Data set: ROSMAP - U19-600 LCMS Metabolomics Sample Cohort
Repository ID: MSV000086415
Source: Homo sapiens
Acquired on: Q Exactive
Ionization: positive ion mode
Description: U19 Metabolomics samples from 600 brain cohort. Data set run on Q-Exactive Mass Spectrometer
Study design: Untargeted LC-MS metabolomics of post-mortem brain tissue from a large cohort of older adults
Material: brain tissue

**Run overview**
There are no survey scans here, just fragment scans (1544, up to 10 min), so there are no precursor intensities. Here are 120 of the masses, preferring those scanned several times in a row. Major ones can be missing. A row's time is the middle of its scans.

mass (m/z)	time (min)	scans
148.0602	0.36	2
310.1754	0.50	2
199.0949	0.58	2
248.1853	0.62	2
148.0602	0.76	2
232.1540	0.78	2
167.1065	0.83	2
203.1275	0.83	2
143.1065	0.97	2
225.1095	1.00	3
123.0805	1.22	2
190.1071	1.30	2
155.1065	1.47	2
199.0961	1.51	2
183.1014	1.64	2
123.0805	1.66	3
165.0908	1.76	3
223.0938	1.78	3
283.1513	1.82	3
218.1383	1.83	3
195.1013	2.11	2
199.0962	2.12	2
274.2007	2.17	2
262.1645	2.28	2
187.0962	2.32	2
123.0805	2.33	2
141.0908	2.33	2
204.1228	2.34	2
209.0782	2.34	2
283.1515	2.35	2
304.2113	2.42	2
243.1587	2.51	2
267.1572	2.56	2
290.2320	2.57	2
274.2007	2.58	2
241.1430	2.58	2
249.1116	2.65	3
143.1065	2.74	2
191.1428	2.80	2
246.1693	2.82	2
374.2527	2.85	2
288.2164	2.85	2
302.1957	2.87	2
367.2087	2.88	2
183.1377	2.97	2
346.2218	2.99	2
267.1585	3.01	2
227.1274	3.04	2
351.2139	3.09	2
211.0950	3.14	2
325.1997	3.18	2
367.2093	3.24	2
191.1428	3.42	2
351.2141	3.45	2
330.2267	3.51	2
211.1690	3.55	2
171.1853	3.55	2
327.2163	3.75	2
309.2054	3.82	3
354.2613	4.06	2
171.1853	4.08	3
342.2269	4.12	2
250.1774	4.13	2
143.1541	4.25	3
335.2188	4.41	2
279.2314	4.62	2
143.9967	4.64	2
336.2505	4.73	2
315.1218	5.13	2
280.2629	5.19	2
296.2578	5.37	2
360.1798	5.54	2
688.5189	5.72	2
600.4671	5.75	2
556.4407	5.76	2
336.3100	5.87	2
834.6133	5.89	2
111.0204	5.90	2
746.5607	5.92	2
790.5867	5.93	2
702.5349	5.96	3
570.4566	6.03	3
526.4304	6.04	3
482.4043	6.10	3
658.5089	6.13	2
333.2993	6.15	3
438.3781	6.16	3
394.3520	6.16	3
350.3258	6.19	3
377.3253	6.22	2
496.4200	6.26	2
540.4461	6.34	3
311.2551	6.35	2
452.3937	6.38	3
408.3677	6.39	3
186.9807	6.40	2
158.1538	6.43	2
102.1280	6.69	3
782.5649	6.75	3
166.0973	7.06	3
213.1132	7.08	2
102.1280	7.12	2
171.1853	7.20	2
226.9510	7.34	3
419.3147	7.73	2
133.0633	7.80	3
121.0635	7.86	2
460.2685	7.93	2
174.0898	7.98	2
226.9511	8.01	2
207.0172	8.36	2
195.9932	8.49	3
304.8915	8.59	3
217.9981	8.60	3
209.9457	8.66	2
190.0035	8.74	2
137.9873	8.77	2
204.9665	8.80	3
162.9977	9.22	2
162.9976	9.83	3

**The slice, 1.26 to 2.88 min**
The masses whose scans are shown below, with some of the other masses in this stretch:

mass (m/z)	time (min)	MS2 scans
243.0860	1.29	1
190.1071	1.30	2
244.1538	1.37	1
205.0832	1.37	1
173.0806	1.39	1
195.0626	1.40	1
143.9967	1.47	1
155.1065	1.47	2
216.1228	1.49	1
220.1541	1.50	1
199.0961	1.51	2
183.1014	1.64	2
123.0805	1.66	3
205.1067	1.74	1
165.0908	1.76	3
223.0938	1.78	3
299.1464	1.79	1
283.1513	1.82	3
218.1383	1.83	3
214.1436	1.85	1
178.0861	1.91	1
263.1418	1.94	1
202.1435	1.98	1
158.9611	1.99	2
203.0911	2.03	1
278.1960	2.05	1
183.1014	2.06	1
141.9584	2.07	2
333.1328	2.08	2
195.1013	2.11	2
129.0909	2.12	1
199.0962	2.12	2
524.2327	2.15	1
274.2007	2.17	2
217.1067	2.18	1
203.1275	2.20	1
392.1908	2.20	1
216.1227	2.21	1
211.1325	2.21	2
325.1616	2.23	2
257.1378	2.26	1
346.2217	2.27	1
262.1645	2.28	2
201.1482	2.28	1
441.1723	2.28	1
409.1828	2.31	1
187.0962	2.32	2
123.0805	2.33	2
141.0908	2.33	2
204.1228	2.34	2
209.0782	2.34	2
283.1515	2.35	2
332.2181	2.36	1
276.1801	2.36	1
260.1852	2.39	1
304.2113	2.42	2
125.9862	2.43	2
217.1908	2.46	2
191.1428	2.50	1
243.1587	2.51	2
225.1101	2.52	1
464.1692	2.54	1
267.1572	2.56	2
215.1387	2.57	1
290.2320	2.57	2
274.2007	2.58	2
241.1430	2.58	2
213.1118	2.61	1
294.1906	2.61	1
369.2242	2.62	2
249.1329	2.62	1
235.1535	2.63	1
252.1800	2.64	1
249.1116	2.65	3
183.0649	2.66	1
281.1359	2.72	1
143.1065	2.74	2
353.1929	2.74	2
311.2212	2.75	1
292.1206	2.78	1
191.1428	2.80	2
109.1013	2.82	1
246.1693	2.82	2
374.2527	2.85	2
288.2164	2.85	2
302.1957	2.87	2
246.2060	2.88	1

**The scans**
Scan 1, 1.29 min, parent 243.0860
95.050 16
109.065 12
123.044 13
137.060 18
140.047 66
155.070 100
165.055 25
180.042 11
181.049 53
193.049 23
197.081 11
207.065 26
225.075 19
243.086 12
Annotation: Ion C11H15O6+, likely [M+H]+ of C11H14O6; structure open. Estimated probability 0.97. Likely class: Organooxygen compounds.
Fragment ions: 95.050 C6H7O+; 109.065 C7H9O+; 123.044 C7H7O2+; 137.060 C8H9O2+; 140.047 C7H8O3+•; 155.070 C8H11O3+ (C3H4O3 lost); 165.055 C9H9O3+ (C2H6O3 lost); 180.042 C9H8O4+•; 181.049 C9H9O4+ (C2H6O2 lost); 193.049 C10H9O4+; 197.081 C10H13O4+ (CH2O2 lost); 207.065 C11H11O4+ (2 H2O lost); 225.075 C11H13O5+ (H2O lost); 243.086 C11H15O6+ (precursor)
Chance of each structure for C11H14O6 [M+H]+: 2,3-dihydroxy-1-(4-hydroxy-3,5-dimethoxyphenyl)propan-1-one, COc1cc(C(=O)C(O)CO)cc(OC)c1O: 0.48; methyl 2-hydroxy-2-(4-hydroxy-3,5-dimethoxyphenyl)acetate, COC(=O)C(O)c1cc(OC)c(O)c(OC)c1: 0.04; something else: 0.48

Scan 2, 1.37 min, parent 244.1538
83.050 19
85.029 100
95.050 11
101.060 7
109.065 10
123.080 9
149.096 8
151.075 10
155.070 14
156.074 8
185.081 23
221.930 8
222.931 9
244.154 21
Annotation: Ion formula C12H22NO4+; adduct and structure open. Estimated probability 1.00. Likely class: Fatty Acyls.
Fragment ions: 83.050 C5H7O+; 85.029 C4H5O2+; 95.050 C6H7O+; 101.060 C5H9O2+; 109.065 C7H9O+; 123.080 C8H11O+; 149.096 C10H13O+; 151.075 C9H11O2+; 155.070 C8H11O3+ (C4H11NO lost); 185.081 C9H13O4+ (C3H9N lost); 244.154 C12H22NO4+ (precursor)

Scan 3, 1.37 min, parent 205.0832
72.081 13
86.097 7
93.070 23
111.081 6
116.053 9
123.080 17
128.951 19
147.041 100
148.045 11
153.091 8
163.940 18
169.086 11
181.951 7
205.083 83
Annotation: Ion C10H14NaO3+, likely [M+Na]+ of C10H14O3; structure open. This ion alone may not settle the call. Estimated probability 0.76.
Fragment ions: 93.070 C7H9+; 111.081 C7H11O+ (C3H3NaO2 lost); 123.080 C8H11O+ (C2H3NaO2 lost); 147.041 C7H8NaO2+ (C3H6O lost); 153.091 C9H13O2+ (CHNaO lost); 169.086 C9H13O3+ (CHNa lost); 205.083 C10H14NaO3+ (precursor)

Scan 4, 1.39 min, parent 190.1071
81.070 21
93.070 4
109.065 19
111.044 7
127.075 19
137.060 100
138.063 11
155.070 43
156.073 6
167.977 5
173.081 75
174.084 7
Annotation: Ion formula C8H16NO4+; adduct and structure open. Estimated probability 1.00.
Fragment ions: 81.070 C6H9+; 93.070 C7H9+; 109.065 C7H9O+; 111.044 C6H7O2+; 127.075 C7H11O2+ (CH5NO2 lost); 137.060 C8H9O2+ (2 H2O + NH3 lost); 155.070 C8H11O3+ (H2O + NH3 lost); 173.081 C8H13O4+ (NH3 lost)

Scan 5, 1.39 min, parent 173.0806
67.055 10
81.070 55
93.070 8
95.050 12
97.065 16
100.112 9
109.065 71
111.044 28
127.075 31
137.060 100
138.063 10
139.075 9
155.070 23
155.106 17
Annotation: Ion formula C8H13O4+; adduct and structure open. Estimated probability 1.00.
Fragment ions: 67.055 C5H7+; 81.070 C6H9+ (C2H4O4 lost); 93.070 C7H9+ (CH4O4 lost); 95.050 C6H7O+ (C2H6O3 lost); 97.065 C6H9O+ (C2H4O3 lost); 109.065 C7H9O+ (CH2O2 + H2O lost); 111.044 C6H7O2+ (C2H6O2 lost); 127.075 C7H11O2+ (CH2O2 lost); 137.060 C8H9O2+ (2 H2O lost); 155.070 C8H11O3+ (H2O lost)

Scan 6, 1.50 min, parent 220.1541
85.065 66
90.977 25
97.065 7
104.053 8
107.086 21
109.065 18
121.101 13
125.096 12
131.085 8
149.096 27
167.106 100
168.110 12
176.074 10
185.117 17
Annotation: Ion C10H22NO4+, likely [M+NH4]+ of C10H18O4; structure open. Estimated probability 0.96.
Fragment ions: 85.065 C5H9O+; 97.065 C6H9O+; 107.086 C8H11+; 109.065 C7H9O+; 121.101 C9H13+; 125.096 C8H13O+; 131.085 C10H11+; 149.096 C10H13O+; 167.106 C10H15O2+ (2 H2O + NH3 lost); 185.117 C10H17O3+ (H2O + NH3 lost)

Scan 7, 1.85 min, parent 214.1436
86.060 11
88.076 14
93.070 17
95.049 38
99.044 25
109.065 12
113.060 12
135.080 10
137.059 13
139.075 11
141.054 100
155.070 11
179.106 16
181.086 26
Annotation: Ion C11H20NO3+, likely [M+NH4]+ of C11H16O3; structure open. Estimated probability 0.89.
Fragment ions: 93.070 C7H9+; 95.049 C6H7O+; 99.044 C5H7O2+; 109.065 C7H9O+; 113.060 C6H9O2+; 135.080 C9H11O+; 137.059 C8H9O2+; 139.075 C8H11O2+ (C3H9NO lost); 141.054 C7H9O3+ (C4H11N lost); 155.070 C8H11O3+ (C3H9N lost); 179.106 C11H15O2+ (H2O + NH3 lost)

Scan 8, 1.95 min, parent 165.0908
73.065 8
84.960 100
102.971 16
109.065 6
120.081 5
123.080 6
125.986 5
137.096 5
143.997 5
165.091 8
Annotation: Ion formula C10H13O2+; adduct and structure open. Some main peaks are unassigned, so the spectrum may be mixed.

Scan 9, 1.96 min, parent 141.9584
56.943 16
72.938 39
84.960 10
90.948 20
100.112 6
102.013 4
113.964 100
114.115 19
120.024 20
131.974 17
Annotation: Reads as inorganic or metal-containing ion. Estimated probability 0.80.

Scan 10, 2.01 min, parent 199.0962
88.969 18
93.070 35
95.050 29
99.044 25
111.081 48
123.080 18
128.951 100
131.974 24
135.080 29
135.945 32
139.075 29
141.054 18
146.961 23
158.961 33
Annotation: Ion formula probably C10H15O4+.

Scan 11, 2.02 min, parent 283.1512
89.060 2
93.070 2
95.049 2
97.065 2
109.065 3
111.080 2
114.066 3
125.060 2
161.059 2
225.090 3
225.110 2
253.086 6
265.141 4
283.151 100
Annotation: Ion formula probably C13H24NaO5+. This scan alone may not settle the call. Estimated probability 0.73.
Fragment ions: 89.060 C4H9O2+; 93.070 C7H9+; 95.049 C6H7O+; 97.065 C6H9O+; 109.065 C7H9O+; 111.080 C7H11O+; 125.060 C7H9O2+; 225.110 C10H18NaO4+ (C3H6O lost); 265.141 C13H22NaO4+ (H2O lost); 283.151 C13H24NaO5+ (precursor)

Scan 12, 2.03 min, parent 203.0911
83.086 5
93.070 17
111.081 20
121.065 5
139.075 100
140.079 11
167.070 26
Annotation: Level 3: related to the [M+H]+ ion of Azelaic acid, O=C(O)CCCCCCCC(=O)O, with +O -H2 (+13.9793 Da). 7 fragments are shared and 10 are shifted. Formula C9H14O5, [M+H]+. The scaffold is a hypothesis.
Fragment ions: 83.086 C6H11+; 93.070 C7H9+; 111.081 C7H11O+ (C2H4O4 lost); 121.065 C8H9O+; 139.075 C8H11O2+ (CH2O2 + H2O lost); 167.070 C9H11O3+ (2 H2O lost)

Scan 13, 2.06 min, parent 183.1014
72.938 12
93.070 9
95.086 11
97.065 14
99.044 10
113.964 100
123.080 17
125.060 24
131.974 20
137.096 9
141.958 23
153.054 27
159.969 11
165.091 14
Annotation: Ion C10H15O3+, likely [M+H]+ of C10H14O3; structure open. Some main peaks are unassigned, so the spectrum may be mixed.

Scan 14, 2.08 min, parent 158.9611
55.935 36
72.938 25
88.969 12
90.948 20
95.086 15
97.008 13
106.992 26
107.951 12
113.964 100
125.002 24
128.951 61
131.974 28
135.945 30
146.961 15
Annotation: Reads as inorganic or metal-containing ion. Estimated probability 0.80.

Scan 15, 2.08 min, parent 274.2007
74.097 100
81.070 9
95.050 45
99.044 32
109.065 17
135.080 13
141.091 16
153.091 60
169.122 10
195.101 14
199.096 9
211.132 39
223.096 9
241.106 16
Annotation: Ion formula probably C14H28NO4+. This scan alone may not settle the call. Estimated probability 0.71.
Fragment ions: 81.070 C6H9+; 95.050 C6H7O+; 99.044 C5H7O2+; 109.065 C7H9O+; 135.080 C9H11O+; 141.091 C8H13O2+; 169.122 C10H17O2+; 211.132 C12H19O3+

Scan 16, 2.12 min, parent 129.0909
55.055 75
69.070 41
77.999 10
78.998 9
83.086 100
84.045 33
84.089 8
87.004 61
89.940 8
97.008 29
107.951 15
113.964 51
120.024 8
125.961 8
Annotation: Ion C7H13O2+, likely [M+H]+ of C7H12O2; structure open. Estimated probability 0.94.
Fragment ions: 55.055 C4H7+ (C3H6O2 lost); 69.070 C5H9+ (C2H4O2 lost); 83.086 C6H11+ (CH2O2 lost)

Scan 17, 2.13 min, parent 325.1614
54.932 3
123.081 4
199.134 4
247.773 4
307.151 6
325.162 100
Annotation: Ion formula probably C15H26NaO6+. Estimated probability 0.72.
Fragment ions: 123.081 C8H11O+; 199.134 C11H19O3+; 307.151 C15H24NaO5+ (H2O lost); 325.162 C15H26NaO6+ (precursor)

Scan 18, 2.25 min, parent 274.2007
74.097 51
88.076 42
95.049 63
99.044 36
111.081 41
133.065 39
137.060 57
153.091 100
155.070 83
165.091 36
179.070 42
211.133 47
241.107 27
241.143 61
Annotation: Ion formula probably C14H28NO4+. This scan alone may not settle the call. Estimated probability 0.71.
Fragment ions: 95.049 C6H7O+; 99.044 C5H7O2+; 111.081 C7H11O+; 133.065 C9H9O+; 137.060 C8H9O2+; 211.133 C12H19O3+

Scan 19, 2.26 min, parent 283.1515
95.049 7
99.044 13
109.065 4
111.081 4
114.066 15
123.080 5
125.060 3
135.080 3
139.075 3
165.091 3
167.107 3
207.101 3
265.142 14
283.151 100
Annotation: Ion C13H24NaO5+, likely [M+Na]+ of C13H24O5; structure open. This scan alone may not settle the call. Estimated probability 0.79.
Fragment ions: 95.049 C6H7O+; 99.044 C5H7O2+; 109.065 C7H9O+; 111.081 C7H11O+; 123.080 C8H11O+; 125.060 C7H9O2+; 135.080 C9H11O+; 139.075 C8H11O2+; 165.091 C10H13O2+; 167.107 C10H15O2+; 265.142 C13H22NaO4+ (H2O lost); 283.151 C13H24NaO5+ (precursor)

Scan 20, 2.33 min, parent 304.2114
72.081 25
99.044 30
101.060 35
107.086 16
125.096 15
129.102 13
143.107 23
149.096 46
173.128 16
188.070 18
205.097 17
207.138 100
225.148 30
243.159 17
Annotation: Ion formula probably C15H30NO5+. This scan alone may not settle the call. Estimated probability 0.80.
Fragment ions: 99.044 C5H7O2+; 101.060 C5H9O2+; 107.086 C8H11+; 125.096 C8H13O+; 143.107 C8H15O2+; 149.096 C10H13O+; 207.138 C13H19O2+; 225.148 C13H21O3+; 243.159 C13H23O4+ (C2H7NO lost)

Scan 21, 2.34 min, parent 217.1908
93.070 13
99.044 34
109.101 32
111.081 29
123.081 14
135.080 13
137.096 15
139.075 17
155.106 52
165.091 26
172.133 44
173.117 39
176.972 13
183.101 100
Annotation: Ion formula probably C11H25N2O2+. This ion alone may not settle the call. Some main peaks are unassigned, so the spectrum may be mixed.

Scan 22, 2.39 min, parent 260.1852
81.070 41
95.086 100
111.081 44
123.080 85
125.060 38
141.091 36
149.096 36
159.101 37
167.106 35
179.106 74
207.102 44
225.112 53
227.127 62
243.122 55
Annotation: Ion C13H26NO4+, likely [M+NH4]+ of C13H22O4; structure open. Estimated probability 0.89.
Fragment ions: 81.070 C6H9+; 95.086 C7H11+; 111.081 C7H11O+; 123.080 C8H11O+; 125.060 C7H9O2+; 141.091 C8H13O2+; 149.096 C10H13O+; 159.101 C8H15O3+; 167.106 C10H15O2+; 179.106 C11H15O2+

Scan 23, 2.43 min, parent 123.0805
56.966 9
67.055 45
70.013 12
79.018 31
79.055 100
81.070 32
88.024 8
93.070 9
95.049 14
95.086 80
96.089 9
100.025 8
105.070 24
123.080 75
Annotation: Ion C8H11O+, likely [M+H]+ of C8H10O; structure open. Estimated probability 0.86.
Fragment ions: 67.055 C5H7+ (C3H4O lost); 79.018 C5H3O+ (C3H8 lost); 79.055 C6H7+ (C2H4O lost); 81.070 C6H9+ (C2H2O lost); 93.070 C7H9+ (CH2O lost); 95.049 C6H7O+ (C2H4 lost); 95.086 C7H11+ (CO lost); 105.070 C8H9+ (H2O lost); 123.080 C8H11O+ (precursor)

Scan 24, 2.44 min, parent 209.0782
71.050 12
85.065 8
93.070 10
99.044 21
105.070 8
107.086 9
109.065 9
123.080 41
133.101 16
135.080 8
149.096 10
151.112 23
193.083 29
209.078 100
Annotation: Ion C9H14NaO4+, likely [M+Na]+ of C9H14O4; structure open. This scan alone may not settle the call. Estimated probability 0.70.
Fragment ions: 71.050 C4H7O+; 85.065 C5H9O+; 93.070 C7H9+; 99.044 C5H7O2+; 105.070 C8H9+; 107.086 C8H11+; 109.065 C7H9O+; 123.080 C8H11O+ (CH3NaO3 lost); 135.080 C9H11O+; 209.078 C9H14NaO4+ (precursor)

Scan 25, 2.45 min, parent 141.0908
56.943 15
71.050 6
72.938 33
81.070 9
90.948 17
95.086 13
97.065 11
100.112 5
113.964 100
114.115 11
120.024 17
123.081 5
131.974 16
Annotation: Ion formula C8H13O2+; adduct and structure open. This scan alone may not settle the call. Some main peaks are unassigned, so the spectrum may be mixed.

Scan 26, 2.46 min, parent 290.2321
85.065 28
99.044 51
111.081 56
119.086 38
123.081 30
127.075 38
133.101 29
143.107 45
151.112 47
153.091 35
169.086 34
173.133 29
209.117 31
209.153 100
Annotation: Ion formula probably C15H32NO4+. Estimated probability 0.63.
Fragment ions: 85.065 C5H9O+; 99.044 C5H7O2+; 111.081 C7H11O+; 119.086 C9H11+; 123.081 C8H11O+; 127.075 C7H11O2+; 133.101 C10H13+; 143.107 C8H15O2+; 151.112 C10H15O+; 153.091 C9H13O2+; 173.133 C13H17+; 209.153 C13H21O2+

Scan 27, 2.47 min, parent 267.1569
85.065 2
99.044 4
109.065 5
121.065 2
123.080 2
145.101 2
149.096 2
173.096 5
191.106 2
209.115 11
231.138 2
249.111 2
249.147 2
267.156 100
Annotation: Ion formula probably C13H24NaO4+. This scan alone may not settle the call. Estimated probability 0.73.
Fragment ions: 85.065 C5H9O+; 99.044 C5H7O2+; 109.065 C7H9O+; 121.065 C8H9O+; 123.080 C8H11O+; 145.101 C11H13+; 149.096 C10H13O+; 209.115 C10H18NaO3+ (C3H6O lost); 249.147 C13H22NaO3+ (H2O lost); 267.156 C13H24NaO4+ (precursor)

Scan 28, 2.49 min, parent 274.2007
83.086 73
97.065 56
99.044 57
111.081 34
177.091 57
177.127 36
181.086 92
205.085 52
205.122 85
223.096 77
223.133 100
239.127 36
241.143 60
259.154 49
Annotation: Ion formula probably C14H28NO4+. This ion alone may not settle the call. Estimated probability 0.78.
Fragment ions: 83.086 C6H11+; 97.065 C6H9O+; 99.044 C5H7O2+; 111.081 C7H11O+; 177.127 C12H17O+

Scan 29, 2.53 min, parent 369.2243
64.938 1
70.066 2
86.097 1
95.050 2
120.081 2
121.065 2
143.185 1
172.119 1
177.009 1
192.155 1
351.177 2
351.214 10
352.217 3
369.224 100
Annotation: Precursor loses H2O to 351.214. Low-mass fragments fit 172.119 C6H14N5O+, 121.065 C8H9O+, 120.081 C8H10N+, 95.050 C6H7O+, 86.097 C5H12N+, 70.066 C4H8N+. Possible markers: 120.081 (phenylalanine immonium), 70.066 (proline immonium). Formula: undetermined. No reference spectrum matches.

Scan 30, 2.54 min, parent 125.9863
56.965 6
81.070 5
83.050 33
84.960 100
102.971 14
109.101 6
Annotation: Formula: undetermined. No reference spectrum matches.

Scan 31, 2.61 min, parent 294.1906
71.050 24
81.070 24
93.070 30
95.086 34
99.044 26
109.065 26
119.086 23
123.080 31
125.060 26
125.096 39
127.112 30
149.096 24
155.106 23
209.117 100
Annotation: Ion formula C13H28NO6+; adduct and structure open. Estimated probability 0.93.
Fragment ions: 71.050 C4H7O+; 81.070 C6H9+; 93.070 C7H9+; 95.086 C7H11+; 99.044 C5H7O2+; 109.065 C7H9O+; 119.086 C9H11+; 123.080 C8H11O+; 125.060 C7H9O2+; 125.096 C8H13O+; 127.112 C8H15O+; 149.096 C10H13O+; 155.106 C9H15O2+; 209.117 C12H17O3+

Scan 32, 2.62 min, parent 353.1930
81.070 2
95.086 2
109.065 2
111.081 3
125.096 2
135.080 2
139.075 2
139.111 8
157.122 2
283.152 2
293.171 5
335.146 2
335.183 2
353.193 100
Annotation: Ion formula probably C17H30NaO6+. This scan alone may not settle the call. Estimated probability 0.69.
Fragment ions: 81.070 C6H9+; 95.086 C7H11+; 109.065 C7H9O+; 111.081 C7H11O+; 125.096 C8H13O+; 135.080 C9H11O+; 139.075 C8H11O2+; 139.111 C9H15O+; 157.122 C9H17O2+; 283.152 C13H24NaO5+ (C4H6O lost); 335.183 C17H28NaO5+ (H2O lost); 353.193 C17H30NaO6+ (precursor)

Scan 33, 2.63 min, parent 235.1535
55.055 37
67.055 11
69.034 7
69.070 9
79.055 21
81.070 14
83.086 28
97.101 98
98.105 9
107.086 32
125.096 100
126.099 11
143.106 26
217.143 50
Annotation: A weak lead: MG 8:0;O, C11H22O5, [M+H]+. Estimated probability 0.76.
Fragment ions: 55.055 C4H7+; 67.055 C5H7+; 69.034 C4H5O+; 69.070 C5H9+; 79.055 C6H7+; 81.070 C6H9+; 83.086 C6H11+; 97.101 C7H13+; 107.086 C8H11+; 125.096 C8H13O+; 143.106 C8H15O2+ (C3H8O3 lost); 217.143 C11H21O4+ (H2O lost)

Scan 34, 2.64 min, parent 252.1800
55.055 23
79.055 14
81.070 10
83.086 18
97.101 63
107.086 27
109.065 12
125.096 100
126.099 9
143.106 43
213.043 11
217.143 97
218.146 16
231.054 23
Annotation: Elutes with scan 33, and the two masses fit one molecule, C11H22O5, as [M+H]+ there and [M+NH4]+ here. The ion is then C11H26NO5+.
Fragment ions: 55.055 C4H7+; 79.055 C6H7+; 81.070 C6H9+; 83.086 C6H11+; 97.101 C7H13+; 107.086 C8H11+; 109.065 C7H9O+; 125.096 C8H13O+; 143.106 C8H15O2+; 217.143 C11H21O4+ (H2O + NH3 lost)

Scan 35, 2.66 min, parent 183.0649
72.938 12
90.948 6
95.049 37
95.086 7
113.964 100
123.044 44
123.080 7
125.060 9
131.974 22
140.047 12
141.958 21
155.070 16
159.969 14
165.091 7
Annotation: Ion C9H11O4+, likely [M+H]+ of C9H10O4; structure open. Some main peaks are unassigned, so the spectrum may be mixed.

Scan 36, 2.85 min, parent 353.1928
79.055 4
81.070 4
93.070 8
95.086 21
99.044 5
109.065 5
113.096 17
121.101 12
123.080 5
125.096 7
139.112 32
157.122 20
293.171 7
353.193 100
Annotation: Low-mass fragments fit 157.122 C9H17O2+, 139.112 C9H15O+, 125.096 C8H13O+, 123.080 C8H11O+, 121.101 C9H13+, 113.096 C7H13O+, 109.065 C7H9O+, 99.044 C5H7O2+, 95.086 C7H11+, 93.070 C7H9+, 81.070 C6H9+. Candidate ion formulas, none certain: C15H33N2O3S2+, score 0.24; C17H30NaO6+, score 0.11. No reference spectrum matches.

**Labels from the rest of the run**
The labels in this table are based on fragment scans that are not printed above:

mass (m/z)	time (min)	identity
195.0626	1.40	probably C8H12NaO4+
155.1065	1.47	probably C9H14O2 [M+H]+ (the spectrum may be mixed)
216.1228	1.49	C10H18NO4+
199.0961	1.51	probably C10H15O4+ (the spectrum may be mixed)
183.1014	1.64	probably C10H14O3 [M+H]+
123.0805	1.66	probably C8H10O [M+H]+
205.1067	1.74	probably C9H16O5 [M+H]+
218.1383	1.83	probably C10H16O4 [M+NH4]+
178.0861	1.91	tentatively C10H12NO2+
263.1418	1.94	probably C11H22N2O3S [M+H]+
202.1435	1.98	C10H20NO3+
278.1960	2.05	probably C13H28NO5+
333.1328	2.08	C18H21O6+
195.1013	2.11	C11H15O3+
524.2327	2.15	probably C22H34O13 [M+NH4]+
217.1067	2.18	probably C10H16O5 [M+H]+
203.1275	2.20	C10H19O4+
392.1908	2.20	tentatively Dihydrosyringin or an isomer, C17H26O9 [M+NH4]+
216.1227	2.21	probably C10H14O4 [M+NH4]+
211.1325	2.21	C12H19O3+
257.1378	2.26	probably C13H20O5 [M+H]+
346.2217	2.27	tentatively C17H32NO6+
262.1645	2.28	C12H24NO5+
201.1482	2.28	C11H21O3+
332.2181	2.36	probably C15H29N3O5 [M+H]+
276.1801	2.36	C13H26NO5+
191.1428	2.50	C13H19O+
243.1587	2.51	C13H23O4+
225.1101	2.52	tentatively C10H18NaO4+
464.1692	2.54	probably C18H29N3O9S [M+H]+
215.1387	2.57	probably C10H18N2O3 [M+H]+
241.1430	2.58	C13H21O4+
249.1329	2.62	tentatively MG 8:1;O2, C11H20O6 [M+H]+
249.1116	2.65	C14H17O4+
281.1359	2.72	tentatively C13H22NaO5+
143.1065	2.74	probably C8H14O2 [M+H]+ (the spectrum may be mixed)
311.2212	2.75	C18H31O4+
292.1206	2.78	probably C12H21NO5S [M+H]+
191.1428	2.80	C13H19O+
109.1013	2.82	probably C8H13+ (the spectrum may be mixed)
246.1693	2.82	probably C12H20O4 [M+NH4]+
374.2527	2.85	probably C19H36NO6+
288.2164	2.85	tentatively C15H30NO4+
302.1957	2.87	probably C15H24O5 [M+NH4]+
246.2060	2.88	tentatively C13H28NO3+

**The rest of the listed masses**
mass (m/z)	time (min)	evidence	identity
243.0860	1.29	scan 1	probably C11H14O6 [M+H]+
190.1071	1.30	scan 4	C8H16NO4+
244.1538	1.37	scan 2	C12H22NO4+
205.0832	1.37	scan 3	probably C10H14O3 [M+Na]+
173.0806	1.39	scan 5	C8H13O4+
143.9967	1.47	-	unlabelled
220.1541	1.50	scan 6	probably C10H18O4 [M+NH4]+
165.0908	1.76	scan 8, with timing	probably [M+H-2H2O]+ of the molecule that gives 218.1383 (C10H16O4)
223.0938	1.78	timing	probably [M+Na]+ of the molecule that gives 218.1383 (C10H16O4)
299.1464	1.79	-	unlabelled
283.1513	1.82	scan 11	tentatively C13H24NaO5+
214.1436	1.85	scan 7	probably C11H16O3 [M+NH4]+
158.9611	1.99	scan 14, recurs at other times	probably an inorganic or metal-containing ion (perhaps background, or a peak's tail)
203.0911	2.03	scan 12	probably C9H14O5 [M+H]+
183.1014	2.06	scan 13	probably C10H14O3 [M+H]+ (the spectrum may be mixed)
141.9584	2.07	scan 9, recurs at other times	probably an inorganic or metal-containing ion (perhaps background, or a peak's tail)
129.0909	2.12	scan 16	probably C7H12O2 [M+H]+
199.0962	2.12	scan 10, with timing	probably [M+H-H2O]+ of the molecule that gives 217.1067 (C10H16O5)
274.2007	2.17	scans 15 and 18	tentatively C14H28NO4+
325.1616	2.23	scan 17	tentatively C15H26NaO6+
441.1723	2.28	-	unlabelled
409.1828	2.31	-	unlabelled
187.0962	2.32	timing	probably [M+H]+ of the molecule that gives 209.0782 (C9H14O4)
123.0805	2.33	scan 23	probably C8H10O [M+H]+
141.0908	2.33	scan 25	probably C8H13O2+ (the spectrum may be mixed)
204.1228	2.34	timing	probably [M+NH4]+ of the molecule that gives 209.0782 (C9H14O4)
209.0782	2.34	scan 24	probably C9H14O4 [M+Na]+
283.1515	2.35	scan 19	probably C13H24O5 [M+Na]+
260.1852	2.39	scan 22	probably C13H22O4 [M+NH4]+
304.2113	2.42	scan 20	tentatively C15H30NO5+
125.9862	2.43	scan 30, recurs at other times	unlabelled (perhaps background, or a peak's tail)
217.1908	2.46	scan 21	tentatively C11H25N2O2+ (the spectrum may be mixed)
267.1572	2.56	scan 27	tentatively C13H24NaO4+
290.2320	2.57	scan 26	tentatively C15H32NO4+
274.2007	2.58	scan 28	tentatively C14H28NO4+
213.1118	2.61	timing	probably [M+H-2H2O]+ of the molecule that gives 249.1329 (tentatively MG 8:1;O2)
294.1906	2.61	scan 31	C13H28NO6+
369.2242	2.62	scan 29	unlabelled
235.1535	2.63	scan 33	tentatively MG 8:0;O, C11H22O5 [M+H]+
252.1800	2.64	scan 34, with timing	probably [M+NH4]+ of the molecule that gives 235.1535 (tentatively MG 8:0;O)
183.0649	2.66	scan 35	probably C9H10O4 [M+H]+ (the spectrum may be mixed)
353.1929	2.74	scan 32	tentatively C17H30NaO6+

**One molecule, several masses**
- At 1.83 min, 3 masses probably come from one molecule, C10H16O4: 218.1383 [M+NH4]+, 223.0938 [M+Na]+ and 165.0908 [M+H-2H2O]+.
- At 2.18 min, 2 masses probably come from one molecule, C10H16O5: 217.1067 [M+H]+ and 199.0962 [M+H-H2O]+.
- At 2.34 min, 3 masses probably come from one molecule, C9H14O4: 209.0782 [M+Na]+, 187.0962 [M+H]+ and 204.1228 [M+NH4]+.
- At 2.62 min, 2 masses probably come from one molecule, tentatively MG 8:1;O2 (C11H20O6): 249.1329 [M+H]+ and 213.1118 [M+H-2H2O]+.
- At 2.63 min, 2 masses probably come from one molecule, tentatively MG 8:0;O (C11H22O5): 235.1535 [M+H]+ and 252.1800 [M+NH4]+.